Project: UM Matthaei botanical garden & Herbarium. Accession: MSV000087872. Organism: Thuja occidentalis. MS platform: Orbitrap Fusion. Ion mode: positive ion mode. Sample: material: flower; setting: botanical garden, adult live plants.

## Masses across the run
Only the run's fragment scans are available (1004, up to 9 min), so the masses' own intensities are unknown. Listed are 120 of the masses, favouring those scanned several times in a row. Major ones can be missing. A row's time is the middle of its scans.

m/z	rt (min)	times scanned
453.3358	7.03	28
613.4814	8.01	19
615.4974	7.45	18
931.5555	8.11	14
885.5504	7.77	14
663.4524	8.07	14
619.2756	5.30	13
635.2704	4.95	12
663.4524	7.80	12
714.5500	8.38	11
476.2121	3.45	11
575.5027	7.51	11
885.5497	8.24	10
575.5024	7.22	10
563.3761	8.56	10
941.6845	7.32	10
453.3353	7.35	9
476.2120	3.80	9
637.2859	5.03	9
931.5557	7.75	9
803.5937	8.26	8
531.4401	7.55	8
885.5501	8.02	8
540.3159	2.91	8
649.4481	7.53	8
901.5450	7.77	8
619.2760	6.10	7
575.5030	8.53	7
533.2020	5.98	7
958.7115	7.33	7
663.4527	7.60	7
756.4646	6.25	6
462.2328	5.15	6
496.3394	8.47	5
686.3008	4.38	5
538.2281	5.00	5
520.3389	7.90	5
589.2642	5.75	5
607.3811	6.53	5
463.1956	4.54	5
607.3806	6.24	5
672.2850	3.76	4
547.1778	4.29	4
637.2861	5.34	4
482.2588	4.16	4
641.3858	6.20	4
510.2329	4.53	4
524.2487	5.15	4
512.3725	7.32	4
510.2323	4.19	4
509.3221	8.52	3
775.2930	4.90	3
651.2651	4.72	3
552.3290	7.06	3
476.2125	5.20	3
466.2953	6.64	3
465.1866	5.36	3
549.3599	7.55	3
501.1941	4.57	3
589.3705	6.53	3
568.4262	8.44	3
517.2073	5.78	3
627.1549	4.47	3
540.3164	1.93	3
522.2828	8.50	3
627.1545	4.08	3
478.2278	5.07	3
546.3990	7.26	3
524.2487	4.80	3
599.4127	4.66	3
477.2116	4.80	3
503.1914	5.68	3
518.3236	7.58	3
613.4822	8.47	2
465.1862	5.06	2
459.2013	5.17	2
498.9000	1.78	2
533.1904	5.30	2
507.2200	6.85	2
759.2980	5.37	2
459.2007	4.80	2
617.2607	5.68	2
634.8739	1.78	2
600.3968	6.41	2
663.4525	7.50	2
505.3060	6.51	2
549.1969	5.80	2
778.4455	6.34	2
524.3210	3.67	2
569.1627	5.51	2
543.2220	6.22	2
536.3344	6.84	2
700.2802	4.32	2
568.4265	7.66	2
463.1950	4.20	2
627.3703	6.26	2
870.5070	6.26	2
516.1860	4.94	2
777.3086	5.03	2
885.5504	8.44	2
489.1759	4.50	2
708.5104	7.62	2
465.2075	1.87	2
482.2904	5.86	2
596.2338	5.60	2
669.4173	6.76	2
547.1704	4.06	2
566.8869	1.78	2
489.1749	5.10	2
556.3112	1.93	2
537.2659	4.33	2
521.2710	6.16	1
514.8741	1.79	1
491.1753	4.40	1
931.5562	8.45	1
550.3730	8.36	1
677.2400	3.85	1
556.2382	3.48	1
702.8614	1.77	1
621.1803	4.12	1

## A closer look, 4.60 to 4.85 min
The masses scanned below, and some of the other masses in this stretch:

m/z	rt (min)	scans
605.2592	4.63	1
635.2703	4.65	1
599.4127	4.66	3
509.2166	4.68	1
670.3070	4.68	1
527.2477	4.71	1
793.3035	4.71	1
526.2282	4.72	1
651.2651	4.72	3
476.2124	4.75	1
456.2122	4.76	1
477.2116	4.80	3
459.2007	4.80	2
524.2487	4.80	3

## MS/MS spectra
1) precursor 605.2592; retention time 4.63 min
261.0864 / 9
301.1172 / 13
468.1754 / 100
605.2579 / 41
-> Likely formula C32H36N4O8 ([M+H]+, ion C32H37N4O8+). Confidence 0.79.
Peaks:
605.2579 C32H37N4O8+ (precursor)
468.1754 C24H26N3O7+ (loss of C8H11NO)
301.1172 C16H17N2O4+
261.0864 C13H13N2O4+

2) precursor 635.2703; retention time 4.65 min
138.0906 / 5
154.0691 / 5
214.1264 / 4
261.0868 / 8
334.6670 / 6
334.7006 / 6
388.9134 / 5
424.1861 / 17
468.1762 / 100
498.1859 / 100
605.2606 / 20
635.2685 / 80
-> Likely formula C33H38N4O9 ([M+H]+, ion C33H39N4O9+). A better scan would help confirm this. Confidence 0.86.
Peaks:
635.2685 C33H39N4O9+ (precursor)
605.2606 C32H37N4O8+ (loss of CH2O)
498.1859 C25H28N3O8+ (loss of C8H11NO)
468.1762 C24H26N3O7+ (loss of C9H13NO2)
424.1861 C23H26N3O5+
261.0868 C13H13N2O4+
138.0906 C8H12NO+

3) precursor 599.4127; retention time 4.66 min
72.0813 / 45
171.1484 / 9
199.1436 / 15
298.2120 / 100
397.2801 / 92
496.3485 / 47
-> Likely formula C29H54N6O7 ([M+H]+, ion C29H55N6O7+). Confidence 0.89.
Peaks:
496.3485 C25H46N5O5+ (loss of C4H9NO2)
397.2801 C20H37N4O4+
298.2120 C15H28N3O3+
199.1436 C10H19N2O2+
171.1484 C9H19N2O+
72.0813 C4H10N+

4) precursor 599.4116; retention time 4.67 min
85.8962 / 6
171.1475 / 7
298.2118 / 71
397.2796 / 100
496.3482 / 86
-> Likely formula C29H54N6O7 ([M+H]+, ion C29H55N6O7+). A better scan would help confirm this. Confidence 0.83.
Peaks:
496.3482 C25H46N5O5+ (loss of C4H9NO2)
397.2796 C20H37N4O4+
298.2118 C15H28N3O3+

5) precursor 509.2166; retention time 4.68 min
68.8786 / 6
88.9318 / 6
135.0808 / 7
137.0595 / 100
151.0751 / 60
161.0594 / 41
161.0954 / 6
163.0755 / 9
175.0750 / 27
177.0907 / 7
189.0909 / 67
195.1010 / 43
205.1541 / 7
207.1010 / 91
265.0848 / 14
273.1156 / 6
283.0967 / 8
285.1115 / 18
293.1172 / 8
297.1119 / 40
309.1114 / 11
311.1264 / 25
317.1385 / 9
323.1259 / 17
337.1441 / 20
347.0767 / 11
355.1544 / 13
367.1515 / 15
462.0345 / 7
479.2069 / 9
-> Likely formula C29H32O8 ([M+H]+, ion C29H33O8+). Confidence 0.84.
Peaks:
479.2069 C28H31O7+ (loss of CH2O)
355.1544 C21H23O5+ (loss of C8H10O3)
347.0767 C17H15O8+ (loss of C12H18)
337.1441 C21H21O4+ (loss of C8H12O4)
317.1385 C18H21O5+ (loss of C11H12O3)
311.1264 C19H19O4+ (loss of C10H14O4)
309.1114 C19H17O4+
297.1119 C18H17O4+
293.1172 C19H17O3+
285.1115 C17H17O4+
283.0967 C17H15O4+
265.0848 C17H13O3+
207.1010 C12H15O3+
195.1010 C11H15O3+
189.0909 C12H13O2+
177.0907 C11H13O2+
175.0750 C11H11O2+
163.0755 C10H11O2+
161.0954 C11H13O+
161.0594 C10H9O2+
151.0751 C9H11O2+
137.0595 C8H9O2+
135.0808 C9H11O+

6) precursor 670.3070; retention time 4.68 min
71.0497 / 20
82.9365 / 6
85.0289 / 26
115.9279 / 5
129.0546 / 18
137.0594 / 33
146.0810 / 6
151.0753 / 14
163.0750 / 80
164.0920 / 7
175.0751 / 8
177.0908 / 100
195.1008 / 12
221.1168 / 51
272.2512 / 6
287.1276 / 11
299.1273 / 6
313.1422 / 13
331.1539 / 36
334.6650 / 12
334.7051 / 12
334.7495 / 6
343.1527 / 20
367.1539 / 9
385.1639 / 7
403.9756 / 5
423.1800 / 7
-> Likely formula C32H44O14 ([M+NH4]+, ion C32H48NO14+). Confidence 0.98.
Peaks:
385.1639 C22H25O6+
367.1539 C22H23O5+
343.1527 C20H23O5+
331.1539 C19H23O5+
313.1422 C19H21O4+
299.1273 C18H19O4+
287.1276 C17H19O4+
221.1168 C13H17O3+
195.1008 C11H15O3+
177.0908 C11H13O2+
175.0751 C11H11O2+
164.0920 C6H14NO4+
163.0750 C10H11O2+
151.0753 C9H11O2+
137.0594 C8H9O2+
129.0546 C6H9O3+
85.0289 C4H5O2+
71.0497 C4H7O+

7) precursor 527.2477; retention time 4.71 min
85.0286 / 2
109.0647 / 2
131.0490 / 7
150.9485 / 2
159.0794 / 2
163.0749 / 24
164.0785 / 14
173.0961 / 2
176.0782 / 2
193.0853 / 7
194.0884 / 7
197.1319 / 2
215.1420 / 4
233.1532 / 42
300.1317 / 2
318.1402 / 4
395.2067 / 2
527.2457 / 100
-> Best ion formula, uncertain: C26H39O11+. Confidence 0.55.
Peaks:
527.2457 C26H39O11+ (precursor)
395.2067 C21H31O7+ (loss of C5H8O4)
233.1532 C15H21O2+
215.1420 C15H19O+
197.1319 C15H17+
193.0853 C11H13O3+
173.0961 C12H13O+
163.0749 C10H11O2+
131.0490 C9H7O+
109.0647 C7H9O+
85.0286 C4H5O2+

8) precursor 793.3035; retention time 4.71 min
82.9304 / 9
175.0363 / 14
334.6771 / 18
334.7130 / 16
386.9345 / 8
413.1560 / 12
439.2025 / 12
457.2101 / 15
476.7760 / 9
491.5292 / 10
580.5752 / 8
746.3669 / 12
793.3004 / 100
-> Best ion formula, uncertain: C37H54KO16+. This ion alone may not settle the call.

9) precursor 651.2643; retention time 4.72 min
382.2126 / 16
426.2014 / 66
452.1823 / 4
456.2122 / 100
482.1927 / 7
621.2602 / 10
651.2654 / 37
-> Best ion formula, uncertain: C33H39N4O10+. A better scan would help confirm this. Confidence 0.70.
Peaks:
651.2654 C33H39N4O10+ (precursor)
482.1927 C25H28N3O7+ (loss of C8H11NO3)
456.2122 C24H30N3O6+ (loss of C9H9NO4)
452.1823 C24H26N3O6+ (loss of C9H13NO4)
426.2014 C23H28N3O5+
382.2126 C22H28N3O3+

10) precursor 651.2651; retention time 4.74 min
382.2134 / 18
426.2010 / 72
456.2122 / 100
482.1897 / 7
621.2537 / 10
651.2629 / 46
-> Best ion formula, uncertain: C33H39N4O10+. A better scan would help confirm this. Confidence 0.72.
Peaks:
651.2629 C33H39N4O10+ (precursor)
621.2537 C32H37N4O9+ (loss of CH2O)
456.2122 C24H30N3O6+ (loss of C9H9NO4)
426.2010 C23H28N3O5+
382.2134 C22H28N3O3+

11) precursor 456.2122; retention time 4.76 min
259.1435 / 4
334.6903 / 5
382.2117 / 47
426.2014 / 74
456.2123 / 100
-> Best ion formula, uncertain: C24H30N3O6+. A better scan would help confirm this. Confidence 0.79.
Peaks:
456.2123 C24H30N3O6+ (precursor)
426.2014 C23H28N3O5+ (loss of CH2O)
382.2117 C22H28N3O3+ (loss of C2H2O3)
259.1435 C15H19N2O2+ (loss of C9H11NO4)

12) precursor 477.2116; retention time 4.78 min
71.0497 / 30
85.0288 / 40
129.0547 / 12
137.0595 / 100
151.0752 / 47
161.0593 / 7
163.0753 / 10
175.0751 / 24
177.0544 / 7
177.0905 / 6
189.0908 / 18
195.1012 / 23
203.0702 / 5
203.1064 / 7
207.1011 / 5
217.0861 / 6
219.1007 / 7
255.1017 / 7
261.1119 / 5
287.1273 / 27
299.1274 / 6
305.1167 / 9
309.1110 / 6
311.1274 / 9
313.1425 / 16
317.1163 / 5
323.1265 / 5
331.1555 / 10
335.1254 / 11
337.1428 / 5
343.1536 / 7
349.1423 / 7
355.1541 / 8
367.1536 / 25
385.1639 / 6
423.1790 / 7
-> Likely formula C25H32O9 ([M+H]+, ion C25H33O9+). Confidence 0.85.
Peaks:
423.1790 C25H27O6+ (loss of 3 H2O)
385.1639 C22H25O6+ (loss of C3H8O3)
367.1536 C22H23O5+
355.1541 C21H23O5+ (loss of C4H10O4)
349.1423 C22H21O4+
343.1536 C20H23O5+ (loss of C5H10O4)
331.1555 C19H23O5+ (loss of C6H10O4)
313.1425 C19H21O4+ (loss of C6H12O5)
311.1274 C19H19O4+ (loss of C6H14O5)
299.1274 C18H19O4+ (loss of C7H14O5)
287.1273 C17H19O4+ (loss of C8H14O5)
261.1119 C15H17O4+
255.1017 C16H15O3+
219.1007 C13H15O3+
217.0861 C13H13O3+
207.1011 C12H15O3+
203.1064 C13H15O2+
203.0702 C12H11O3+
195.1012 C11H15O3+
189.0908 C12H13O2+
177.0905 C11H13O2+
177.0544 C10H9O3+
175.0751 C11H11O2+
163.0753 C10H11O2+
161.0593 C10H9O2+
151.0752 C9H11O2+
137.0595 C8H9O2+
129.0547 C6H9O3+
85.0288 C4H5O2+
71.0497 C4H7O+

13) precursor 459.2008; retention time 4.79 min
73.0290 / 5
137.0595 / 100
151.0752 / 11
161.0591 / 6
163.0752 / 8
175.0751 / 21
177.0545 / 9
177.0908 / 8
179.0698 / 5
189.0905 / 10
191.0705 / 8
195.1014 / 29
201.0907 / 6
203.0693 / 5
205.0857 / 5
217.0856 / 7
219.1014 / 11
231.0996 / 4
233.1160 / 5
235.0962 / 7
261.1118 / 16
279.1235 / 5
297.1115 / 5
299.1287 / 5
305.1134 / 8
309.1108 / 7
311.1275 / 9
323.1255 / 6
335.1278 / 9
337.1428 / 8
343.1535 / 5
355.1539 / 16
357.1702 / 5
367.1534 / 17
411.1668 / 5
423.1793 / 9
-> Appears at about the same time as scan 12, and together they fit one molecule, C25H32O9, as [M+H]+ there and [M+H-H2O]+ here. The ion is then C25H31O8+.
Peaks:
423.1793 C25H27O6+ (loss of 2 H2O)
367.1534 C22H23O5+ (loss of C3H8O3)
357.1702 C21H25O5+ (loss of C4H6O3)
355.1539 C21H23O5+ (loss of C4H8O3)
343.1535 C20H23O5+ (loss of C5H8O3)
337.1428 C21H21O4+ (loss of C4H10O4)
311.1275 C19H19O4+ (loss of C6H12O4)
309.1108 C19H17O4+ (loss of C6H14O4)
299.1287 C18H19O4+ (loss of C7H12O4)
297.1115 C18H17O4+ (loss of C7H14O4)
279.1235 C15H19O5+ (loss of C10H12O3)
261.1118 C15H17O4+ (loss of C10H14O4)
235.0962 C13H15O4+
219.1014 C13H15O3+
217.0856 C13H13O3+
205.0857 C12H13O3+
203.0693 C12H11O3+
201.0907 C13H13O2+
195.1014 C11H15O3+
191.0705 C11H11O3+
189.0905 C12H13O2+
179.0698 C10H11O3+
177.0908 C11H13O2+
177.0545 C10H9O3+
175.0751 C11H11O2+
163.0752 C10H11O2+
161.0591 C10H9O2+
151.0752 C9H11O2+
137.0595 C8H9O2+
73.0290 C3H5O2+

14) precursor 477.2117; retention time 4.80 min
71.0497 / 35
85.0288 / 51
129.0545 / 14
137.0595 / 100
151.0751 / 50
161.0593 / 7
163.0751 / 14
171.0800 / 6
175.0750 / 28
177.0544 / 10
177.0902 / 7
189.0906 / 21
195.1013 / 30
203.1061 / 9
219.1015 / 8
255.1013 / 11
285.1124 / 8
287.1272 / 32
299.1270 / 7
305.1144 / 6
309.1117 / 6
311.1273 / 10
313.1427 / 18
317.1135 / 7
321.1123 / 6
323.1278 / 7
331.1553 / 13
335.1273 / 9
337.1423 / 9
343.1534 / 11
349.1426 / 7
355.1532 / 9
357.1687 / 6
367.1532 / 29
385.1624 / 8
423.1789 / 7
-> Likely formula C25H32O9 ([M+H]+, ion C25H33O9+). Confidence 0.85.
Peaks:
423.1789 C25H27O6+ (loss of 3 H2O)
367.1532 C22H23O5+
357.1687 C21H25O5+ (loss of C4H8O4)
355.1532 C21H23O5+ (loss of C4H10O4)
349.1426 C22H21O4+
343.1534 C20H23O5+ (loss of C5H10O4)
331.1553 C19H23O5+ (loss of C6H10O4)
313.1427 C19H21O4+ (loss of C6H12O5)
311.1273 C19H19O4+ (loss of C6H14O5)
299.1270 C18H19O4+ (loss of C7H14O5)
287.1272 C17H19O4+ (loss of C8H14O5)
285.1124 C17H17O4+ (loss of C8H16O5)
255.1013 C16H15O3+
219.1015 C13H15O3+
203.1061 C13H15O2+
195.1013 C11H15O3+
189.0906 C12H13O2+
177.0902 C11H13O2+
177.0544 C10H9O3+
175.0750 C11H11O2+
171.0800 C12H11O+
163.0751 C10H11O2+
161.0593 C10H9O2+
151.0751 C9H11O2+
137.0595 C8H9O2+
129.0545 C6H9O3+
85.0288 C4H5O2+
71.0497 C4H7O+

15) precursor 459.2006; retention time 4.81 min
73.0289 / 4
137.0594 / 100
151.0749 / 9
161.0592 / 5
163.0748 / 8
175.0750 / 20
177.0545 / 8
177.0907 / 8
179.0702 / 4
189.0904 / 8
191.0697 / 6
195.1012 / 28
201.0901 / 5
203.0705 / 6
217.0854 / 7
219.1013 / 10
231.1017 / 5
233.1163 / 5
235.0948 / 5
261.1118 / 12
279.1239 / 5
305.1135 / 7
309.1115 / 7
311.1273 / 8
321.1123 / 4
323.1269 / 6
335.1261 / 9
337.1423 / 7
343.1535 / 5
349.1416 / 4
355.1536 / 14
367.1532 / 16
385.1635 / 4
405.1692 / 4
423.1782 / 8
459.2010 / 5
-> Elutes with scan 12, and the two masses fit one molecule, C25H32O9, as [M+H]+ there and [M+H-H2O]+ here. The ion is then C25H31O8+.
Peaks:
459.2010 C25H31O8+ (precursor)
423.1782 C25H27O6+ (loss of 2 H2O)
405.1692 C25H25O5+ (loss of 3 H2O)
385.1635 C22H25O6+ (loss of C3H6O2)
367.1532 C22H23O5+ (loss of C3H8O3)
355.1536 C21H23O5+ (loss of C4H8O3)
343.1535 C20H23O5+ (loss of C5H8O3)
337.1423 C21H21O4+ (loss of C4H10O4)
323.1269 C20H19O4+ (loss of C5H12O4)
311.1273 C19H19O4+ (loss of C6H12O4)
309.1115 C19H17O4+ (loss of C6H14O4)
279.1239 C15H19O5+ (loss of C10H12O3)
261.1118 C15H17O4+ (loss of C10H14O4)
233.1163 C14H17O3+
231.1017 C14H15O3+
219.1013 C13H15O3+
217.0854 C13H13O3+
203.0705 C12H11O3+
201.0901 C13H13O2+
195.1012 C11H15O3+
191.0697 C11H11O3+
189.0904 C12H13O2+
179.0702 C10H11O3+
177.0907 C11H13O2+
177.0545 C10H9O3+
175.0750 C11H11O2+
163.0748 C10H11O2+
161.0592 C10H9O2+
151.0749 C9H11O2+
137.0594 C8H9O2+
73.0289 C3H5O2+

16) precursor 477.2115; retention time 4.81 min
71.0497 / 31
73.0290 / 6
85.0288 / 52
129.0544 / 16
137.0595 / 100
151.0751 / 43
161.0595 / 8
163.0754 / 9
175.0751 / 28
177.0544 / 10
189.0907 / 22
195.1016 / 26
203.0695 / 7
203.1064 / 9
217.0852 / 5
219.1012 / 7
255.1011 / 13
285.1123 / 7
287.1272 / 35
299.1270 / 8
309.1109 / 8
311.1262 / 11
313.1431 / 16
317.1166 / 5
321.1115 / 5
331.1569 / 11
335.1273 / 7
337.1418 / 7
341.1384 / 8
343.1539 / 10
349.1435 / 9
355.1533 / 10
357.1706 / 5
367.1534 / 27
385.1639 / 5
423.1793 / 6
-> Likely formula C25H32O9 ([M+H]+, ion C25H33O9+). Confidence 0.85.
Peaks:
423.1793 C25H27O6+ (loss of 3 H2O)
385.1639 C22H25O6+ (loss of C3H8O3)
367.1534 C22H23O5+
357.1706 C21H25O5+ (loss of C4H8O4)
355.1533 C21H23O5+ (loss of C4H10O4)
349.1435 C22H21O4+
343.1539 C20H23O5+ (loss of C5H10O4)
341.1384 C20H21O5+ (loss of C5H12O4)
313.1431 C19H21O4+ (loss of C6H12O5)
311.1262 C19H19O4+ (loss of C6H14O5)
299.1270 C18H19O4+ (loss of C7H14O5)
287.1272 C17H19O4+ (loss of C8H14O5)
285.1123 C17H17O4+ (loss of C8H16O5)
255.1011 C16H15O3+
219.1012 C13H15O3+
217.0852 C13H13O3+
203.1064 C13H15O2+
203.0695 C12H11O3+
195.1016 C11H15O3+
189.0907 C12H13O2+
177.0544 C10H9O3+
175.0751 C11H11O2+
163.0754 C10H11O2+
161.0595 C10H9O2+
151.0751 C9H11O2+
137.0595 C8H9O2+
129.0544 C6H9O3+
85.0288 C4H5O2+
73.0290 C3H5O2+
71.0497 C4H7O+

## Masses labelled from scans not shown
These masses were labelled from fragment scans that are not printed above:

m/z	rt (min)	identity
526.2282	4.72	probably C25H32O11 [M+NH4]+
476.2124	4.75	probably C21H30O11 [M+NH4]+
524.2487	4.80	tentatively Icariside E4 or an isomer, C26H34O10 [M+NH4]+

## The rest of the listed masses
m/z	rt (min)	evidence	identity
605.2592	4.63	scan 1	probably C32H36N4O8 [M+H]+
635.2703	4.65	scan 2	probably C33H38N4O9 [M+H]+
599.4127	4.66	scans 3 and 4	probably C29H54N6O7 [M+H]+
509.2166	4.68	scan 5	probably C29H32O8 [M+H]+
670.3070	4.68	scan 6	probably C32H44O14 [M+NH4]+
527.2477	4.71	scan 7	tentatively C26H39O11+
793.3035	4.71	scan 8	tentatively C37H54KO16+
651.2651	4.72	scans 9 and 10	tentatively C33H39N4O10+
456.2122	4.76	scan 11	tentatively C24H30N3O6+
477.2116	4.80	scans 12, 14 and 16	probably C25H32O9 [M+H]+
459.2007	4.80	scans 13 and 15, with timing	probably [M+H-H2O]+ of the molecule that gives 477.2116 (C25H32O9)

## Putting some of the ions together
- At 4.80 min, 2 masses probably come from one molecule, C25H32O9: 477.2116 [M+H]+ and 459.2007 [M+H-H2O]+.